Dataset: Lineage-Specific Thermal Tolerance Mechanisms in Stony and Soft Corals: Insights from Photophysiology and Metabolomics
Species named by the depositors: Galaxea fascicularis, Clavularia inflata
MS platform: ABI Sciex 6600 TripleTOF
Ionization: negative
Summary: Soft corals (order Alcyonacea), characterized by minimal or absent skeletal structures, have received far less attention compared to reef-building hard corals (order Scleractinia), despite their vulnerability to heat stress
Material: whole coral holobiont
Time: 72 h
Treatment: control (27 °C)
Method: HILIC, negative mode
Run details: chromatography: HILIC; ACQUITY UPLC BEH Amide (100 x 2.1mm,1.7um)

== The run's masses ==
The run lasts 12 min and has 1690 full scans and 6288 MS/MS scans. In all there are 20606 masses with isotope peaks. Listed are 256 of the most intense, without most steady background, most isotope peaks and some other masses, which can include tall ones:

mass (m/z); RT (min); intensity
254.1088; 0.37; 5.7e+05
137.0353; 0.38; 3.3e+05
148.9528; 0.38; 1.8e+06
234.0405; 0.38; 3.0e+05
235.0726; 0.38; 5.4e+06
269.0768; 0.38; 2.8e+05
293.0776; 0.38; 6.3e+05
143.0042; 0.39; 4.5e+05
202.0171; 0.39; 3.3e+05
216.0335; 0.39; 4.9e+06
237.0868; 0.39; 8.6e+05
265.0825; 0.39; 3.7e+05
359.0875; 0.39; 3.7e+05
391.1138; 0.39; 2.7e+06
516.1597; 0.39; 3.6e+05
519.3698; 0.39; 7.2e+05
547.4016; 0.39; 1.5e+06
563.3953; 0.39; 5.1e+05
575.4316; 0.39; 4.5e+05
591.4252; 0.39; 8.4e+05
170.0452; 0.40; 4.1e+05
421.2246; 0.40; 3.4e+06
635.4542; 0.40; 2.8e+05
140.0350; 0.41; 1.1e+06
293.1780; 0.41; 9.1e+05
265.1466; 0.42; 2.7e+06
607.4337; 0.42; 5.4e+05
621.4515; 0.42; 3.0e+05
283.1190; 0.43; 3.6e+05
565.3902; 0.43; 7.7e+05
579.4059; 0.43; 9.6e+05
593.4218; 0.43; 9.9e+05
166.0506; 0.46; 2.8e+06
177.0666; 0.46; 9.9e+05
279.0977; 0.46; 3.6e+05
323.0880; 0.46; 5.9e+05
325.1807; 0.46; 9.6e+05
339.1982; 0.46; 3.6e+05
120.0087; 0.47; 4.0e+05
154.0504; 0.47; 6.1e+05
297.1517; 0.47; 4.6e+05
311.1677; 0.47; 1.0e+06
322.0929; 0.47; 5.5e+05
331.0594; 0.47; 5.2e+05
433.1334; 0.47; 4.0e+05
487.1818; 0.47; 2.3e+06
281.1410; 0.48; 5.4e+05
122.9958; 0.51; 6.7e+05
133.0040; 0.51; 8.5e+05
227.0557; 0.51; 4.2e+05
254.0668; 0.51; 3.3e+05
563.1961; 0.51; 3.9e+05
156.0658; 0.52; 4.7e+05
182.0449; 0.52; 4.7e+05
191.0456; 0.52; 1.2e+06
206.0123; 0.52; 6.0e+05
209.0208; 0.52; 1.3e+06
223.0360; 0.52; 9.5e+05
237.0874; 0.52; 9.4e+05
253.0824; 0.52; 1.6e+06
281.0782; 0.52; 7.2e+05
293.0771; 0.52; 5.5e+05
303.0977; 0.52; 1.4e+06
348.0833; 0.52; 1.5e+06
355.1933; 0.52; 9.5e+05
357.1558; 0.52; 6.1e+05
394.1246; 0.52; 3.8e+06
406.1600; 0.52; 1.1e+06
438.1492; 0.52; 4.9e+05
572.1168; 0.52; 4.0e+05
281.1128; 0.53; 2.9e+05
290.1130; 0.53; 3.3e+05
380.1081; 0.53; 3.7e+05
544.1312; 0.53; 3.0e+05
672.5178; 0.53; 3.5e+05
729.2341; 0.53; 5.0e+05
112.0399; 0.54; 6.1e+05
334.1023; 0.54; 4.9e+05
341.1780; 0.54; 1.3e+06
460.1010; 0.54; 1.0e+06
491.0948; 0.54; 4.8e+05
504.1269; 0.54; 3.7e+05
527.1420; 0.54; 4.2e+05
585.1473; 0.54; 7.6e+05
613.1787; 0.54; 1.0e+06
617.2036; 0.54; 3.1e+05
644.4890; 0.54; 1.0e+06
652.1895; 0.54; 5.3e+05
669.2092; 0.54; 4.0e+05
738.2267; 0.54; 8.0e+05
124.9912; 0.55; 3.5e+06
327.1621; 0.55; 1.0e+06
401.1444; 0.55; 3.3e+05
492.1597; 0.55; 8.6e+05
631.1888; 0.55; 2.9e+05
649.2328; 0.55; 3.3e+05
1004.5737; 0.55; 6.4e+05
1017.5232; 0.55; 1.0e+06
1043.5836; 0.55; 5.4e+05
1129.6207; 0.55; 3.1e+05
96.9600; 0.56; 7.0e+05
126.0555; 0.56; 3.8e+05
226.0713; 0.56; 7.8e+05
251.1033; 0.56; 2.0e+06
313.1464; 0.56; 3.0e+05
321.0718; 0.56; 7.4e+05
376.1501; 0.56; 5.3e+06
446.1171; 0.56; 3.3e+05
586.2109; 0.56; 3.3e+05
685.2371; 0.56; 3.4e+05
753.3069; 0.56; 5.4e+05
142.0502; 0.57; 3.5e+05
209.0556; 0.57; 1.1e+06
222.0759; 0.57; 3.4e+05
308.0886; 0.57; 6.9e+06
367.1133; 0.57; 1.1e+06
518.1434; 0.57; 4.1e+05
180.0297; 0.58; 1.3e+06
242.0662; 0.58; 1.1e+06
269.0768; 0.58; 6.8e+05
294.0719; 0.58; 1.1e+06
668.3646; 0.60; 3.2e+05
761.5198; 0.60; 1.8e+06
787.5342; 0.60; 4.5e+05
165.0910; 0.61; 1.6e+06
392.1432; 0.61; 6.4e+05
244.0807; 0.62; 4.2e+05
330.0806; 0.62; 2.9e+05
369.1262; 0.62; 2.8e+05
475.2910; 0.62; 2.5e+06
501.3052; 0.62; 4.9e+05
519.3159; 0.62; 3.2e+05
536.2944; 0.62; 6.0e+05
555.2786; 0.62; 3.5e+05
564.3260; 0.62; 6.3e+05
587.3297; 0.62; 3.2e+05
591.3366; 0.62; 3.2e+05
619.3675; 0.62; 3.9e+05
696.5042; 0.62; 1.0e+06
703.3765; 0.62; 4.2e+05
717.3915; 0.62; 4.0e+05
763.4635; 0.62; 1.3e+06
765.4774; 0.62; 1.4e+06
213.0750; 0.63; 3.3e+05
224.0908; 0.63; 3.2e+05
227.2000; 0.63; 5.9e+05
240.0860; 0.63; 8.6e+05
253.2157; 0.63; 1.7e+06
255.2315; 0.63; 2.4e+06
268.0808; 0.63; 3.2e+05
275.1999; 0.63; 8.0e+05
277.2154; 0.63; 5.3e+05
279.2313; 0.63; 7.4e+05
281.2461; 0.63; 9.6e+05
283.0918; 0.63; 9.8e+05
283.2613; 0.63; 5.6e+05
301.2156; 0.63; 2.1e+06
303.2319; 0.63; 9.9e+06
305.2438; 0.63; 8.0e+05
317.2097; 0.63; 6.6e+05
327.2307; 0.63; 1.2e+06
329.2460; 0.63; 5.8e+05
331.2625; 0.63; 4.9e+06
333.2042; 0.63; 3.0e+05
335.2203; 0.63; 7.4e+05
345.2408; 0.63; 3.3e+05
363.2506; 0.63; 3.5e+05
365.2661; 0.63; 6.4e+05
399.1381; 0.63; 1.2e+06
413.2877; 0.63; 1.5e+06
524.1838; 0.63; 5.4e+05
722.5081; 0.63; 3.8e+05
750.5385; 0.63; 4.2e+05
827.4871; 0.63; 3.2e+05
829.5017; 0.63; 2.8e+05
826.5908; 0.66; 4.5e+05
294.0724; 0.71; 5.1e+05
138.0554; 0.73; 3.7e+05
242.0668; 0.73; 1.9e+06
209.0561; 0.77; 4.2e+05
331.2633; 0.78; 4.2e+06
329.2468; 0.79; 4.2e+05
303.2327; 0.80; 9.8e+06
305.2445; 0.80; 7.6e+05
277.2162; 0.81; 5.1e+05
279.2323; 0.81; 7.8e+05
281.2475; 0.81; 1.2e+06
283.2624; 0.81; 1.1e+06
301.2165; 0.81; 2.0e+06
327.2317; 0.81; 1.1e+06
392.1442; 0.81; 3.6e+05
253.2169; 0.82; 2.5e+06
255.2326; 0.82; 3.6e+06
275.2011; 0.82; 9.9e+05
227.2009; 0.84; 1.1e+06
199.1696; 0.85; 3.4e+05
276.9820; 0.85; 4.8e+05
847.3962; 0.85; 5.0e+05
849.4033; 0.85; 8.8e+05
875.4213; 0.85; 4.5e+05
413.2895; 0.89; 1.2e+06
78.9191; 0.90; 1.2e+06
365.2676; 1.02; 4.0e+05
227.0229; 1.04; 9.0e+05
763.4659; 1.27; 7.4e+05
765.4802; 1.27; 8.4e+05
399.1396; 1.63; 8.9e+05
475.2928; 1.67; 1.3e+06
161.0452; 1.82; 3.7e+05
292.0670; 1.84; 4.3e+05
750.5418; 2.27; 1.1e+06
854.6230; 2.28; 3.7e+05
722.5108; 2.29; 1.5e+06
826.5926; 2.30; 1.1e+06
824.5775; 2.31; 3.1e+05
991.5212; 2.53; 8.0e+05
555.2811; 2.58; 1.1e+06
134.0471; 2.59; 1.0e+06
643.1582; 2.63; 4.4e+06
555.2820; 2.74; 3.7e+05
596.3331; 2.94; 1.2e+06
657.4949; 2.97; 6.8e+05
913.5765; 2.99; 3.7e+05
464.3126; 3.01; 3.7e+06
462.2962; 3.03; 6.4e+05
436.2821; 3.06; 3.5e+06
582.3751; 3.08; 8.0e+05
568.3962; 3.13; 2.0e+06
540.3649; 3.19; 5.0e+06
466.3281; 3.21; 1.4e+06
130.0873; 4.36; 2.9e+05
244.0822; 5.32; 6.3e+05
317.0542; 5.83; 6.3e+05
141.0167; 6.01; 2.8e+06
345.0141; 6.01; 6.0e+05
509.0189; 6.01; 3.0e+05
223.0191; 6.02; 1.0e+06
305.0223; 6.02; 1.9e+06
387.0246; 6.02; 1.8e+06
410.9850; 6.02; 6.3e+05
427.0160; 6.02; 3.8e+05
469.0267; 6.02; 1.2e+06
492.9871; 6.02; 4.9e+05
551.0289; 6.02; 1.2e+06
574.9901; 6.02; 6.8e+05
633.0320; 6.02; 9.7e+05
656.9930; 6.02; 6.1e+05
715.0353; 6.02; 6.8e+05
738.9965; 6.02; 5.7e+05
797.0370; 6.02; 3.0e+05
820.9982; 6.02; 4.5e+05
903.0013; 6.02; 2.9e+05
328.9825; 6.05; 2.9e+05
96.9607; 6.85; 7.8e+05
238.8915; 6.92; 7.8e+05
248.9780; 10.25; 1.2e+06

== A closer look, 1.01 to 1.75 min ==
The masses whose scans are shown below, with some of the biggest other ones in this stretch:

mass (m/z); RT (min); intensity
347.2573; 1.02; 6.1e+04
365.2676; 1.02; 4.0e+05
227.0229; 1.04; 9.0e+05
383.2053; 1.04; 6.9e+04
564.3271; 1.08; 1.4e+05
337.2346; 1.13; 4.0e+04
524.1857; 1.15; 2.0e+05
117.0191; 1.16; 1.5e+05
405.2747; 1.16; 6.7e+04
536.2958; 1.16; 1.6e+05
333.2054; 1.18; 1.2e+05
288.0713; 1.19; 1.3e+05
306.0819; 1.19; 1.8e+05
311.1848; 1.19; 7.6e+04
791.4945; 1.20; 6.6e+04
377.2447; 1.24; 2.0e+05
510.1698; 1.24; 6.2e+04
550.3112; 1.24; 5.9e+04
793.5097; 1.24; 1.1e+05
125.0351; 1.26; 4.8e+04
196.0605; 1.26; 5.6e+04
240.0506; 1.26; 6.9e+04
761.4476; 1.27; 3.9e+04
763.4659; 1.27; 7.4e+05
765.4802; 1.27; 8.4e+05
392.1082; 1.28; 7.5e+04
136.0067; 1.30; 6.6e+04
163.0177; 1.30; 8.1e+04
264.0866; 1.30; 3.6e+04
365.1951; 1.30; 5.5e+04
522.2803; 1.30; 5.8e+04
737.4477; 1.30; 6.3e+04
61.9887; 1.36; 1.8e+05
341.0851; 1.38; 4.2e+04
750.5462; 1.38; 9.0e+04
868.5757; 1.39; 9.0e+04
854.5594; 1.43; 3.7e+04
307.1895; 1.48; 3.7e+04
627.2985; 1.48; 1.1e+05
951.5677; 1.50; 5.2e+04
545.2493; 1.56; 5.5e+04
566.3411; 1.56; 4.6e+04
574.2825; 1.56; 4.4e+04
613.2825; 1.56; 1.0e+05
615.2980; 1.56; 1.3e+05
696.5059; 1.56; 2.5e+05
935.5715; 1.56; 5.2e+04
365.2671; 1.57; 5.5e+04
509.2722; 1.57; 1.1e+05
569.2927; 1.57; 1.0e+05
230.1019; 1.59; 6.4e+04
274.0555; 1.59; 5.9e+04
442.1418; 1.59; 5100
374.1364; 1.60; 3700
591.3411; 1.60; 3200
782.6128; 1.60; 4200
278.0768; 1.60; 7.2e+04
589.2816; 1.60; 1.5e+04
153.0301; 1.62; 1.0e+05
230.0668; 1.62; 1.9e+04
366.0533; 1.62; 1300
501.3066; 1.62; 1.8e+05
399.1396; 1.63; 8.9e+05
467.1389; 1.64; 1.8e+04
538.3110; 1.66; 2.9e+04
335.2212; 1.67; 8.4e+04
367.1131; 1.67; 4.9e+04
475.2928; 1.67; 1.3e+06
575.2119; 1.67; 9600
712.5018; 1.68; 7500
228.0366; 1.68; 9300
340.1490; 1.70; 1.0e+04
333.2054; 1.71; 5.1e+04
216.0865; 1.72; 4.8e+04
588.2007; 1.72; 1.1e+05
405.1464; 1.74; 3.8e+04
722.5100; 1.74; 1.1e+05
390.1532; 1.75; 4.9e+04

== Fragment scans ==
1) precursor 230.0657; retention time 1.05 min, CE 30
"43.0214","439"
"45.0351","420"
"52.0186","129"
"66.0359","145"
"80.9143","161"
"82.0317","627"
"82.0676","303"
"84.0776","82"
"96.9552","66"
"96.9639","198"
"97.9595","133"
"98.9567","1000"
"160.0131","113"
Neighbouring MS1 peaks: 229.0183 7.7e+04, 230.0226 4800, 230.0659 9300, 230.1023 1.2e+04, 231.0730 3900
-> Fragments with one fitting formula: 82.0676 C5H8N-, 66.0359 C4H4N-, 52.0186 C3H2N-, 45.0351 C2H5O-. No formula scored well. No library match. The spectrum may be mixed.

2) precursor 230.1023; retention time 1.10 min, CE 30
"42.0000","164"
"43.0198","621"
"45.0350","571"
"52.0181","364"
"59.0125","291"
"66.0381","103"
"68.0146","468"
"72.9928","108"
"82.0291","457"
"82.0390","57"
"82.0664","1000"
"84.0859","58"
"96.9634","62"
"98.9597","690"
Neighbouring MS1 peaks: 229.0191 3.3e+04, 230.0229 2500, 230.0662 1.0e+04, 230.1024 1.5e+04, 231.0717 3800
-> Ion C10H16NO5-, likely [M-H]- of C10H17NO5; structure open. Confidence 0.92.
Chance of each structure for C10H17NO5 [M-H]-: CCOC(=O)C(=O)NC(CC(C)C)C(=O)O (in silico), p=0.19; other, p=0.81
Assigned peaks: 82.0664 = C5H8N- (C5H8O5 lost); 82.0291 = C4H4NO- (C6H12O4 lost); 72.9928 = C2HO3- (C8H15NO2 lost); 68.0146 = C3H2NO- (C7H14O4 lost); 59.0125 = C2H3O2- (C8H13NO3 lost); 52.0181 = C3H2N- (C7H14O5 lost); 45.0350 = C2H5O- (C8H11NO4 lost); 43.0198 = C2H3O- (C8H13NO4 lost); 42.0000 = CNO- (C9H16O4 lost)

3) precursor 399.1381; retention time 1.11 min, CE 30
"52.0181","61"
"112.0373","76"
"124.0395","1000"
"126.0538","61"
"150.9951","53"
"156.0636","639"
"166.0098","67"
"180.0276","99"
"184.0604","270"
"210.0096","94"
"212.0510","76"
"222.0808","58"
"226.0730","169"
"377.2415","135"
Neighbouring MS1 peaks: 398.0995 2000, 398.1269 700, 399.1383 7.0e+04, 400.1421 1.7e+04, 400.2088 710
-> Reads as magnesium adduct ion (MgC16H25NO9-). Confidence 0.58.

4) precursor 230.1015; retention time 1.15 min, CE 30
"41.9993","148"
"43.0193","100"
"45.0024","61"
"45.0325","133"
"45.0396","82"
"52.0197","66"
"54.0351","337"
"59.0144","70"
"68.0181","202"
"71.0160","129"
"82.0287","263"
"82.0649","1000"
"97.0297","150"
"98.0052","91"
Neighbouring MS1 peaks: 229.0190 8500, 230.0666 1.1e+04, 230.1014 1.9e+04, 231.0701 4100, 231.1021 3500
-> Ion C10H16NO5-, likely [M-H]- of C10H17NO5; structure open. Confidence 0.93.
Chance of each structure for C10H17NO5 [M-H]-: CCOC(=O)C(=O)NC(CC(C)C)C(=O)O (in silico), p=0.19; other, p=0.81
Assigned peaks: 97.0297 = C5H5O2- (C5H11NO3 lost); 82.0649 = C5H8N- (C5H8O5 lost); 82.0287 = C4H4NO- (C6H12O4 lost); 59.0144 = C2H3O2- (C8H13NO3 lost); 54.0351 = C3H4N- (C7H12O5 lost); 52.0197 = C3H2N- (C7H14O5 lost); 43.0193 = C2H3O- (C8H13NO4 lost); 41.9993 = CNO- (C9H16O4 lost)

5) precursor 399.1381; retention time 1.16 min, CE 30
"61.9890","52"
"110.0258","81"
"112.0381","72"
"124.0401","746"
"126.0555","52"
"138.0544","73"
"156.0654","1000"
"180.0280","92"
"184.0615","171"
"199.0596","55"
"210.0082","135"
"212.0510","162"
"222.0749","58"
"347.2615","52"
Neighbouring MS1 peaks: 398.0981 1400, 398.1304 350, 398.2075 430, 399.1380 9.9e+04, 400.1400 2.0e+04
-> Reads as magnesium adduct ion (MgC16H25NO9-). Confidence 0.58.

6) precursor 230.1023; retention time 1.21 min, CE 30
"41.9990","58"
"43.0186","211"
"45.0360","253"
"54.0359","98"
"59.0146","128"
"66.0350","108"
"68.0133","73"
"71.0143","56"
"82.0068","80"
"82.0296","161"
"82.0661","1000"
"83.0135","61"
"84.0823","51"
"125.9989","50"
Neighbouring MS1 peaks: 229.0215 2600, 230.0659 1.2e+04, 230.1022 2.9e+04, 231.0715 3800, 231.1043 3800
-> Ion C10H16NO5-, likely [M-H]- of C10H17NO5; structure open. Confidence 0.96.
Chance of each structure for C10H17NO5 [M-H]-: CCOC(=O)C(=O)NC(CC(C)C)C(=O)O (in silico), p=0.19; other, p=0.81
Assigned peaks: 84.0823 = C5H10N- (C5H6O5 lost); 83.0135 = C4H3O2- (C6H13NO3 lost); 82.0661 = C5H8N- (C5H8O5 lost); 82.0296 = C4H4NO- (C6H12O4 lost); 71.0143 = C3H3O2- (C7H13NO3 lost); 68.0133 = C3H2NO- (C7H14O4 lost); 66.0350 = C4H4N- (C6H12O5 lost); 59.0146 = C2H3O2- (C8H13NO3 lost); 54.0359 = C3H4N- (C7H12O5 lost); 45.0360 = C2H5O- (C8H11NO4 lost); 43.0186 = C2H3O- (C8H13NO4 lost); 41.9990 = CNO- (C9H16O4 lost)

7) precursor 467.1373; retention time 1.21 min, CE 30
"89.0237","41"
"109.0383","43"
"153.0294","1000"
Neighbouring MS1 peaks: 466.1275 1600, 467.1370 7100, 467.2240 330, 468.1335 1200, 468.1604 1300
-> Candidate ion formulas, none certain: C23H23N4O5S-, score 0.16. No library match.

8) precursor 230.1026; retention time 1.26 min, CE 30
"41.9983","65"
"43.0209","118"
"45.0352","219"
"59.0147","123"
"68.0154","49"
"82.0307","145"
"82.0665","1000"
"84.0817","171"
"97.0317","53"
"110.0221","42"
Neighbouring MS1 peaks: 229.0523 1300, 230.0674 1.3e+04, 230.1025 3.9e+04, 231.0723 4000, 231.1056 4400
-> Ion C10H16NO5-, likely [M-H]- of C10H17NO5; structure open. Confidence 0.96.
Chance of each structure for C10H17NO5 [M-H]-: CCOC(=O)C(=O)NC(CC(C)C)C(=O)O (in silico), p=0.19; other, p=0.81
Assigned peaks: 84.0817 = C5H10N- (C5H6O5 lost); 82.0665 = C5H8N- (C5H8O5 lost); 82.0307 = C4H4NO- (C6H12O4 lost); 68.0154 = C3H2NO- (C7H14O4 lost); 59.0147 = C2H3O2- (C8H13NO3 lost); 45.0352 = C2H5O- (C8H11NO4 lost); 41.9983 = CNO- (C9H16O4 lost)

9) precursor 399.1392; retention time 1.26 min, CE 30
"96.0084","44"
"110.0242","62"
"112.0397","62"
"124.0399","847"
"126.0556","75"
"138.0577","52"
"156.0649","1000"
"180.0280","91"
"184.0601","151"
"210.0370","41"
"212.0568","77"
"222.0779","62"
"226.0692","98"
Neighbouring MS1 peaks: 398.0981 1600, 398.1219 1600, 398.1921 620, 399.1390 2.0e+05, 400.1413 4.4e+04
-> Reads as magnesium adduct ion (MgC16H25NO9-). Confidence 0.58.

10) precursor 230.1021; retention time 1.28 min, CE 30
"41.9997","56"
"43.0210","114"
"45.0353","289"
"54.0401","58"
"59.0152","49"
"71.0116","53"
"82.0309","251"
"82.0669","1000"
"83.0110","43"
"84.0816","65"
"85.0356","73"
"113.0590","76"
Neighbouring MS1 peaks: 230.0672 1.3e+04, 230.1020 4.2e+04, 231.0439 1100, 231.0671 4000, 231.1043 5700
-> Ion C10H16NO5-, likely [M-H]- of C10H17NO5; structure open. Confidence 0.96. Likely class: Carboxylic acids and derivatives.
Chance of each structure for C10H17NO5 [M-H]-: CCOC(=O)C(=O)NC(CC(C)C)C(=O)O (in silico), p=0.19; other, p=0.81
Assigned peaks: 113.0590 = C6H9O2- (C4H7NO3 lost); 84.0816 = C5H10N- (C5H6O5 lost); 82.0669 = C5H8N- (C5H8O5 lost); 82.0309 = C4H4NO- (C6H12O4 lost); 59.0152 = C2H3O2- (C8H13NO3 lost); 45.0353 = C2H5O- (C8H11NO4 lost); 41.9997 = CNO- (C9H16O4 lost)

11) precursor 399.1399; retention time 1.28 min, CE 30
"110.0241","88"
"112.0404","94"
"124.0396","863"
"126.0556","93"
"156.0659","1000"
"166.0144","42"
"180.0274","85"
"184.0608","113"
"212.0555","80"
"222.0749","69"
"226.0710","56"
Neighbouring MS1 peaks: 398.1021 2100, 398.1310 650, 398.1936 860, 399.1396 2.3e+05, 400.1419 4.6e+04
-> Reads as magnesium adduct ion (MgC16H25NO9-). Confidence 0.58.

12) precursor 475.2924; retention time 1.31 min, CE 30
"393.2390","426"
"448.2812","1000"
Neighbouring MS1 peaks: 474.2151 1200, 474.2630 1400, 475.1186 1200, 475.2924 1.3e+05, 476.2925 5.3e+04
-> Precursor loses HCN to 448.2812. Candidate ion formulas, none certain: C25H39N4O5-, score 0.17. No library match.

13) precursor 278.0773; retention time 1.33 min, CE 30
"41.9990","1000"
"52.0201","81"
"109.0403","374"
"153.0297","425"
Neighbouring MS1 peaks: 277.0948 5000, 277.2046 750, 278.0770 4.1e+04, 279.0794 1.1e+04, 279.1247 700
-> Candidate ion formulas, none certain: C12H12N3O5-, score 0.84. The first would be C12H13N3O5 as [M-H]-. If C12H12N3O5-: fragments: 153.0297 C6H5N2O3-, 109.0403 C5H5N2O-, 52.0201 C3H2N-, 41.9990 CNO-. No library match.

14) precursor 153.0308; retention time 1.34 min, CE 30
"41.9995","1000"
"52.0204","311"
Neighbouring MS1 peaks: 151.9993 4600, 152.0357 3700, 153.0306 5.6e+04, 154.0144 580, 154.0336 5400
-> Ion C6H5N2O3-, likely [M-H]- of C6H6N2O3; structure open. Confidence 0.88.
Assigned peaks: 52.0204 = C3H2N- (C3H3NO3 lost); 41.9995 = CNO- (C5H5NO2 lost)

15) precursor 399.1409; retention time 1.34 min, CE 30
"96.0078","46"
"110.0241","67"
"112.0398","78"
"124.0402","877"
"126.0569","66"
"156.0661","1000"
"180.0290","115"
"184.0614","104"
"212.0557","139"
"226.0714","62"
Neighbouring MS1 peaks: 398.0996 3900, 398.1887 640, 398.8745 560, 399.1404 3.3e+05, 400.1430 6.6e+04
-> Reads as magnesium adduct ion (MgC16H25NO9-). Confidence 0.58.

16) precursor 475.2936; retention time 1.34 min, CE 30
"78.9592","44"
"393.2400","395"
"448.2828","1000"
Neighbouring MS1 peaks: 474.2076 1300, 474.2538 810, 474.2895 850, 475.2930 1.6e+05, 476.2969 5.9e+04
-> Precursor loses HCN to 448.2828. Candidate ion formulas, none certain: C23H44N2O6P-, score 0.08. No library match.

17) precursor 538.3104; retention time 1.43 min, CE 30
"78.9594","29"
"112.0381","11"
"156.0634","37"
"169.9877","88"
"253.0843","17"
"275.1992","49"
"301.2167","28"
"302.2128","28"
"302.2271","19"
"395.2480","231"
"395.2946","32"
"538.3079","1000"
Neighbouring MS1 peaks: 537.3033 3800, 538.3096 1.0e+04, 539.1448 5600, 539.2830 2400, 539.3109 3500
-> Tentative composition C25H49NO9P-. This scan alone may not settle the call. Confidence 0.72.
Assigned peaks: 538.3079 = C25H49NO9P- (precursor); 395.2946 = C20H44O5P- (C5H5NO4 lost); 395.2480 = C22H35O6-; 275.1992 = C18H27O2-; 169.9877 = C2H5NO6P-; 78.9594 = O3P-

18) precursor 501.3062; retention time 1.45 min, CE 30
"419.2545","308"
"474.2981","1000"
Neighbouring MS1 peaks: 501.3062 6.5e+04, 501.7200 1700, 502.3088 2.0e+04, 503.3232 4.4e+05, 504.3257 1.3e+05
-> Precursor loses HCN to 474.2981. Candidate ion formulas, none certain: C27H41N4O5-, score 0.14. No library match.

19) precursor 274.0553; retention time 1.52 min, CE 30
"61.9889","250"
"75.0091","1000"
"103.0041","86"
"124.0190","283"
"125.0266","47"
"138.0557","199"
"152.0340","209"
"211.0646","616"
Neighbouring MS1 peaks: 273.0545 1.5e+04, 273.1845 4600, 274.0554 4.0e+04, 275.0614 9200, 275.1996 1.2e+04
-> Fragments with one fitting formula: 75.0091 C2H3O3-. Candidate ion formulas, none certain: C14H12NO3S-, score 0.18. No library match.

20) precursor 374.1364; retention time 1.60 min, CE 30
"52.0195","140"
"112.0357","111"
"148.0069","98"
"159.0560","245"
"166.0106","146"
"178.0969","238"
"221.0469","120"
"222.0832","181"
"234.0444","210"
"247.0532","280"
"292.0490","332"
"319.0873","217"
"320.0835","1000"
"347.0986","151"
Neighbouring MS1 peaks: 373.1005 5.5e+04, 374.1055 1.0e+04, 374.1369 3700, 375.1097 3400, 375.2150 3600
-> Fragments with one fitting formula: 52.0195 C3H2N-. No formula scored well. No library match. The spectrum may be mixed.

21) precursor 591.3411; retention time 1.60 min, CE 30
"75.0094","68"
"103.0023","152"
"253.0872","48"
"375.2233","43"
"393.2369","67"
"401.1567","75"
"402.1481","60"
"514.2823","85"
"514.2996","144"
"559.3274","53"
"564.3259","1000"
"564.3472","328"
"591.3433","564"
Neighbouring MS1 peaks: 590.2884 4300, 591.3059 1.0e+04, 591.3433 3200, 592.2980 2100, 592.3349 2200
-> Fragments with one fitting formula: 103.0023 C3H3O4-, 75.0094 C2H3O3-. No formula scored well. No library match. The spectrum may be mixed.

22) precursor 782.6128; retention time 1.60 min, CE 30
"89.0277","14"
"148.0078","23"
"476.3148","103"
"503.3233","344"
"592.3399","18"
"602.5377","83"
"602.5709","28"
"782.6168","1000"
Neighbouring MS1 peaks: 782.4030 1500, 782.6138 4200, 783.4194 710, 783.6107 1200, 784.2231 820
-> Probably HexCer 39:2;O3, C45H85NO9, as [M-H]-. Confidence 0.73.
Assigned peaks: 782.6168 = C45H84NO9- (precursor); 602.5377 = C35H72NO6- (C10H12O3 lost); 503.3233 = C26H47O9-

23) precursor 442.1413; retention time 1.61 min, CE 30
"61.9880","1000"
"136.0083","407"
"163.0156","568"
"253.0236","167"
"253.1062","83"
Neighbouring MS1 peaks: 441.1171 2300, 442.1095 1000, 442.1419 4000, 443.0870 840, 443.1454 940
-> Candidate ion formulas, none certain: C22H24N3O5S-, score 0.25. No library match.

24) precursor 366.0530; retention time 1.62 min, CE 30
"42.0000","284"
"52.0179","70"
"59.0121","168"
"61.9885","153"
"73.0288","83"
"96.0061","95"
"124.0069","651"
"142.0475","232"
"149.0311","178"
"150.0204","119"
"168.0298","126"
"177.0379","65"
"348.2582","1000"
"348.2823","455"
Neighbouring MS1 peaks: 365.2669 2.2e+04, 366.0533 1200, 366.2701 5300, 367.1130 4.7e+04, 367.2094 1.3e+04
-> Fragments with one fitting formula: 73.0288 C3H5O2-, 59.0121 C2H3O2-, 52.0179 C3H2N-. No formula scored well. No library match. The spectrum may be mixed.

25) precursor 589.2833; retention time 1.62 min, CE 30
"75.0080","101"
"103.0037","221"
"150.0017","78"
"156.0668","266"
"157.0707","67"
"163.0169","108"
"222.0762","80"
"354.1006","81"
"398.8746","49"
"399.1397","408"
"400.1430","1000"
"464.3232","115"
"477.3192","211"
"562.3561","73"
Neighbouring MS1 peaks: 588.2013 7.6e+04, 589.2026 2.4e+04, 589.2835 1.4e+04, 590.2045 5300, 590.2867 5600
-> Fragments with one fitting formula: 103.0037 C3H3O4-, 75.0080 C2H3O3-. No formula scored well. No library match. The spectrum may be mixed.

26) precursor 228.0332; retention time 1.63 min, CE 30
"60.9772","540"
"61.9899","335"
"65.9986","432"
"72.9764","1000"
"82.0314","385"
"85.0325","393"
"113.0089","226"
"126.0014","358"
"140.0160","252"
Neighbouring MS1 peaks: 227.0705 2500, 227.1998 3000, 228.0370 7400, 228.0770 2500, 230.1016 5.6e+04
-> Tentative composition C9H10NO4S-. Confidence 0.51.
Assigned peaks: 140.0160 = C6H6NOS- (C3H4O3 lost); 126.0014 = C5H4NOS- (C4H6O3 lost); 82.0314 = C4H4NO- (C5H6O3S lost); 72.9764 = C2HOS- (C7H9NO3 lost); 65.9986 = C3NO- (C6H10O3S lost)

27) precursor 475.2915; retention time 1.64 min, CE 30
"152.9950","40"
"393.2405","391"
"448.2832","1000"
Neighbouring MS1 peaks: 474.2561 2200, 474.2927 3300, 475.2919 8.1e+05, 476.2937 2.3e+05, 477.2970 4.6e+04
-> Precursor loses HCN to 448.2832. Candidate ion formulas, none certain: C25H39N4O5-, score 0.18. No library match.

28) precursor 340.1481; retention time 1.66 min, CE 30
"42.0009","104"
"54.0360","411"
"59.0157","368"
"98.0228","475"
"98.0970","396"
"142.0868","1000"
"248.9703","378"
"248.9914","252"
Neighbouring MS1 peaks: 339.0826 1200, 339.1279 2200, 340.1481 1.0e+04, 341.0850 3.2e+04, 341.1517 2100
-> Tentative composition C17H23O7-. What was isolated is the M+1 isotope of that ion.

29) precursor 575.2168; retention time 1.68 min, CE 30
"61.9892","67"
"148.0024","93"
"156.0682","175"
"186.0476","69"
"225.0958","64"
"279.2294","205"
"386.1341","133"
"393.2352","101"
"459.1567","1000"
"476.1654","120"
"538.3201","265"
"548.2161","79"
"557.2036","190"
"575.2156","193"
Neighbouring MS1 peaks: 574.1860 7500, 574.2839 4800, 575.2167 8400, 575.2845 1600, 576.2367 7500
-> Precursor loses H2O to 557.2036. Candidate ion formulas, none certain: C35H31N2O6-, score 0.62; C27H35N4O8S-, score 0.15. The first would be C35H32N2O6 as [M-H]-. If C35H31N2O6-: assigned product ions: 557.2036 C35H29N2O5-, 476.1654 C34H22NO2-, 156.0682 C7H10NO3-. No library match.

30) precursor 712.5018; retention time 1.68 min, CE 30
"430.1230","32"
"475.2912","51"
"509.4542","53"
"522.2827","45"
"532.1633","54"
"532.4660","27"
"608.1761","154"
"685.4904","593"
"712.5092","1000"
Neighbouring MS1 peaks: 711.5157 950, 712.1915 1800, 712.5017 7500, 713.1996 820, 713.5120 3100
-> Precursor loses HCN to 685.4904. Candidate ion formulas, none certain: C39H70NO10-, score 0.26. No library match.

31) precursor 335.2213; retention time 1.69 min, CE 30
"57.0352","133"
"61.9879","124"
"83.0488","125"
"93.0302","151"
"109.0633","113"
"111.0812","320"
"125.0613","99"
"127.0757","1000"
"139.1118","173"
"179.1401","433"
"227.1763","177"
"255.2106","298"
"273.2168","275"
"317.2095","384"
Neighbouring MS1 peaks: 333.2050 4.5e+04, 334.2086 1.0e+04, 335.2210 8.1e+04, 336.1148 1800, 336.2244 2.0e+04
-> Composition C20H31O4-; not identified further. Confidence 0.99.
Assigned peaks: 317.2095 = C20H29O3- (H2O lost); 255.2106 = C19H27- (CH4O4 lost); 139.1118 = C9H15O- (C11H16O3 lost); 127.0757 = C7H11O2-; 125.0613 = C7H9O2-; 111.0812 = C7H11O-; 83.0488 = C5H7O-; 57.0352 = C3H5O-

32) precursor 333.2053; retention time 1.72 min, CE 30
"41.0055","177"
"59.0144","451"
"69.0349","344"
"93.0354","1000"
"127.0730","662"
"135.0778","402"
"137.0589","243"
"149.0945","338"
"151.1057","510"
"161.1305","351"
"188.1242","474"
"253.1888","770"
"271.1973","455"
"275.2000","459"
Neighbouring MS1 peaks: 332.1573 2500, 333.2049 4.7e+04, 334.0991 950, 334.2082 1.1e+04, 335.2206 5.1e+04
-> Ion C20H29O4-, likely [M-H]- of C20H30O4; structure open. Much of the strong signal is not assigned to this ion.

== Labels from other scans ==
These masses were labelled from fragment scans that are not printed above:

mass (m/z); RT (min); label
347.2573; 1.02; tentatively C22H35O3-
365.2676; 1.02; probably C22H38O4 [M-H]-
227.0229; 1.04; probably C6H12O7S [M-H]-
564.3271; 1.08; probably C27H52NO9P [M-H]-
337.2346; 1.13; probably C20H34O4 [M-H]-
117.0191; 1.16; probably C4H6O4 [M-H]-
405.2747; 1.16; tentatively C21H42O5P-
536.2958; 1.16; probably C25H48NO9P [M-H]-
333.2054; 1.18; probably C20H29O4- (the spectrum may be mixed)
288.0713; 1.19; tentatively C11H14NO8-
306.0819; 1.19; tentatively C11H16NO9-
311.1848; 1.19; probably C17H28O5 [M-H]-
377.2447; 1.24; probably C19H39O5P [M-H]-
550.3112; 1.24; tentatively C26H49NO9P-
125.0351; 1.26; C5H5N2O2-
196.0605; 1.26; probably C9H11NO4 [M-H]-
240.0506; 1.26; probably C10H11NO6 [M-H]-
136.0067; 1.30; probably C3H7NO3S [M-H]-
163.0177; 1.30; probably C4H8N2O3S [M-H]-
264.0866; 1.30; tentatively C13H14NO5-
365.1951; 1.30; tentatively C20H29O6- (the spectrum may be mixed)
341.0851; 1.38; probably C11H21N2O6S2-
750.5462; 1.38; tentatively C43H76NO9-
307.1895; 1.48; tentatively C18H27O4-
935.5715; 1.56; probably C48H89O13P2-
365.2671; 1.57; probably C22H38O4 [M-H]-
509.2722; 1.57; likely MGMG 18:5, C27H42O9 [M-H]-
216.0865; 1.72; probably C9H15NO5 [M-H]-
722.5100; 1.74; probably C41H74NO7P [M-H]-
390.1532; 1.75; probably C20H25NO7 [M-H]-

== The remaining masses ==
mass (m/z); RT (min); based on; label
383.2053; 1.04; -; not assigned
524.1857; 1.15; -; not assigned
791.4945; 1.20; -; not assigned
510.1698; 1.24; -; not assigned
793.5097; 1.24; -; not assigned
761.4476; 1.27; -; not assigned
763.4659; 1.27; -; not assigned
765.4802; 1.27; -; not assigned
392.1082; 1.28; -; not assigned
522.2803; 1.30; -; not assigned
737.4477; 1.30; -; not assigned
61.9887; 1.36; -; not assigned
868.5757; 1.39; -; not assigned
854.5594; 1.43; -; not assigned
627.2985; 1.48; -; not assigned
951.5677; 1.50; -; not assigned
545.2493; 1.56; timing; probably [M+Cl]- of the molecule that gives 509.2722 (likely MGMG 18:5)
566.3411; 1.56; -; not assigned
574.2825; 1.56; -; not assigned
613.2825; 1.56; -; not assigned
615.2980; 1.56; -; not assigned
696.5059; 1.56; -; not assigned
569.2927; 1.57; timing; probably [M+CH3COO]- of the molecule that gives 509.2722 (likely MGMG 18:5)
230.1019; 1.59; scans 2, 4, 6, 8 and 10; probably C10H17NO5 [M-H]-
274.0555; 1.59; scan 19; not assigned
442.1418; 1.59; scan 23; not assigned
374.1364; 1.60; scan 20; not assigned
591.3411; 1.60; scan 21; not assigned
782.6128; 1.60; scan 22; likely HexCer 39:2;O3, C45H85NO9 [M-H]-
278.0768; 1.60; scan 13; not assigned
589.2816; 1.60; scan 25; not assigned
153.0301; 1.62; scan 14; probably C6H6N2O3 [M-H]-
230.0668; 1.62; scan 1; not assigned
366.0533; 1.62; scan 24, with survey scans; probably an isotope peak of 363.0543
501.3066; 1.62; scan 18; not assigned
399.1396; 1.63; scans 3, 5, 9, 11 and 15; probably a magnesium adduct ion
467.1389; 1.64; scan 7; not assigned
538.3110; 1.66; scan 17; tentatively C25H49NO9P-
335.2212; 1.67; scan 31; C20H31O4-
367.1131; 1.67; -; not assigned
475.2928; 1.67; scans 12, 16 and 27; not assigned
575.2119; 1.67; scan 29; not assigned
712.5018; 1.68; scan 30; not assigned
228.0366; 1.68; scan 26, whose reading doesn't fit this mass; not assigned
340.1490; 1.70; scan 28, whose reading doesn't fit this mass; not assigned
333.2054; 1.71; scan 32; probably C20H30O4 [M-H]- (the spectrum may be mixed)
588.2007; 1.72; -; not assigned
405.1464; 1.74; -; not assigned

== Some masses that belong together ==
- At 1.57 min, 3 masses probably come from one molecule, likely MGMG 18:5 (C27H42O9): 509.2722 [M-H]-, 569.2927 [M+CH3COO]- and 545.2493 [M+Cl]-.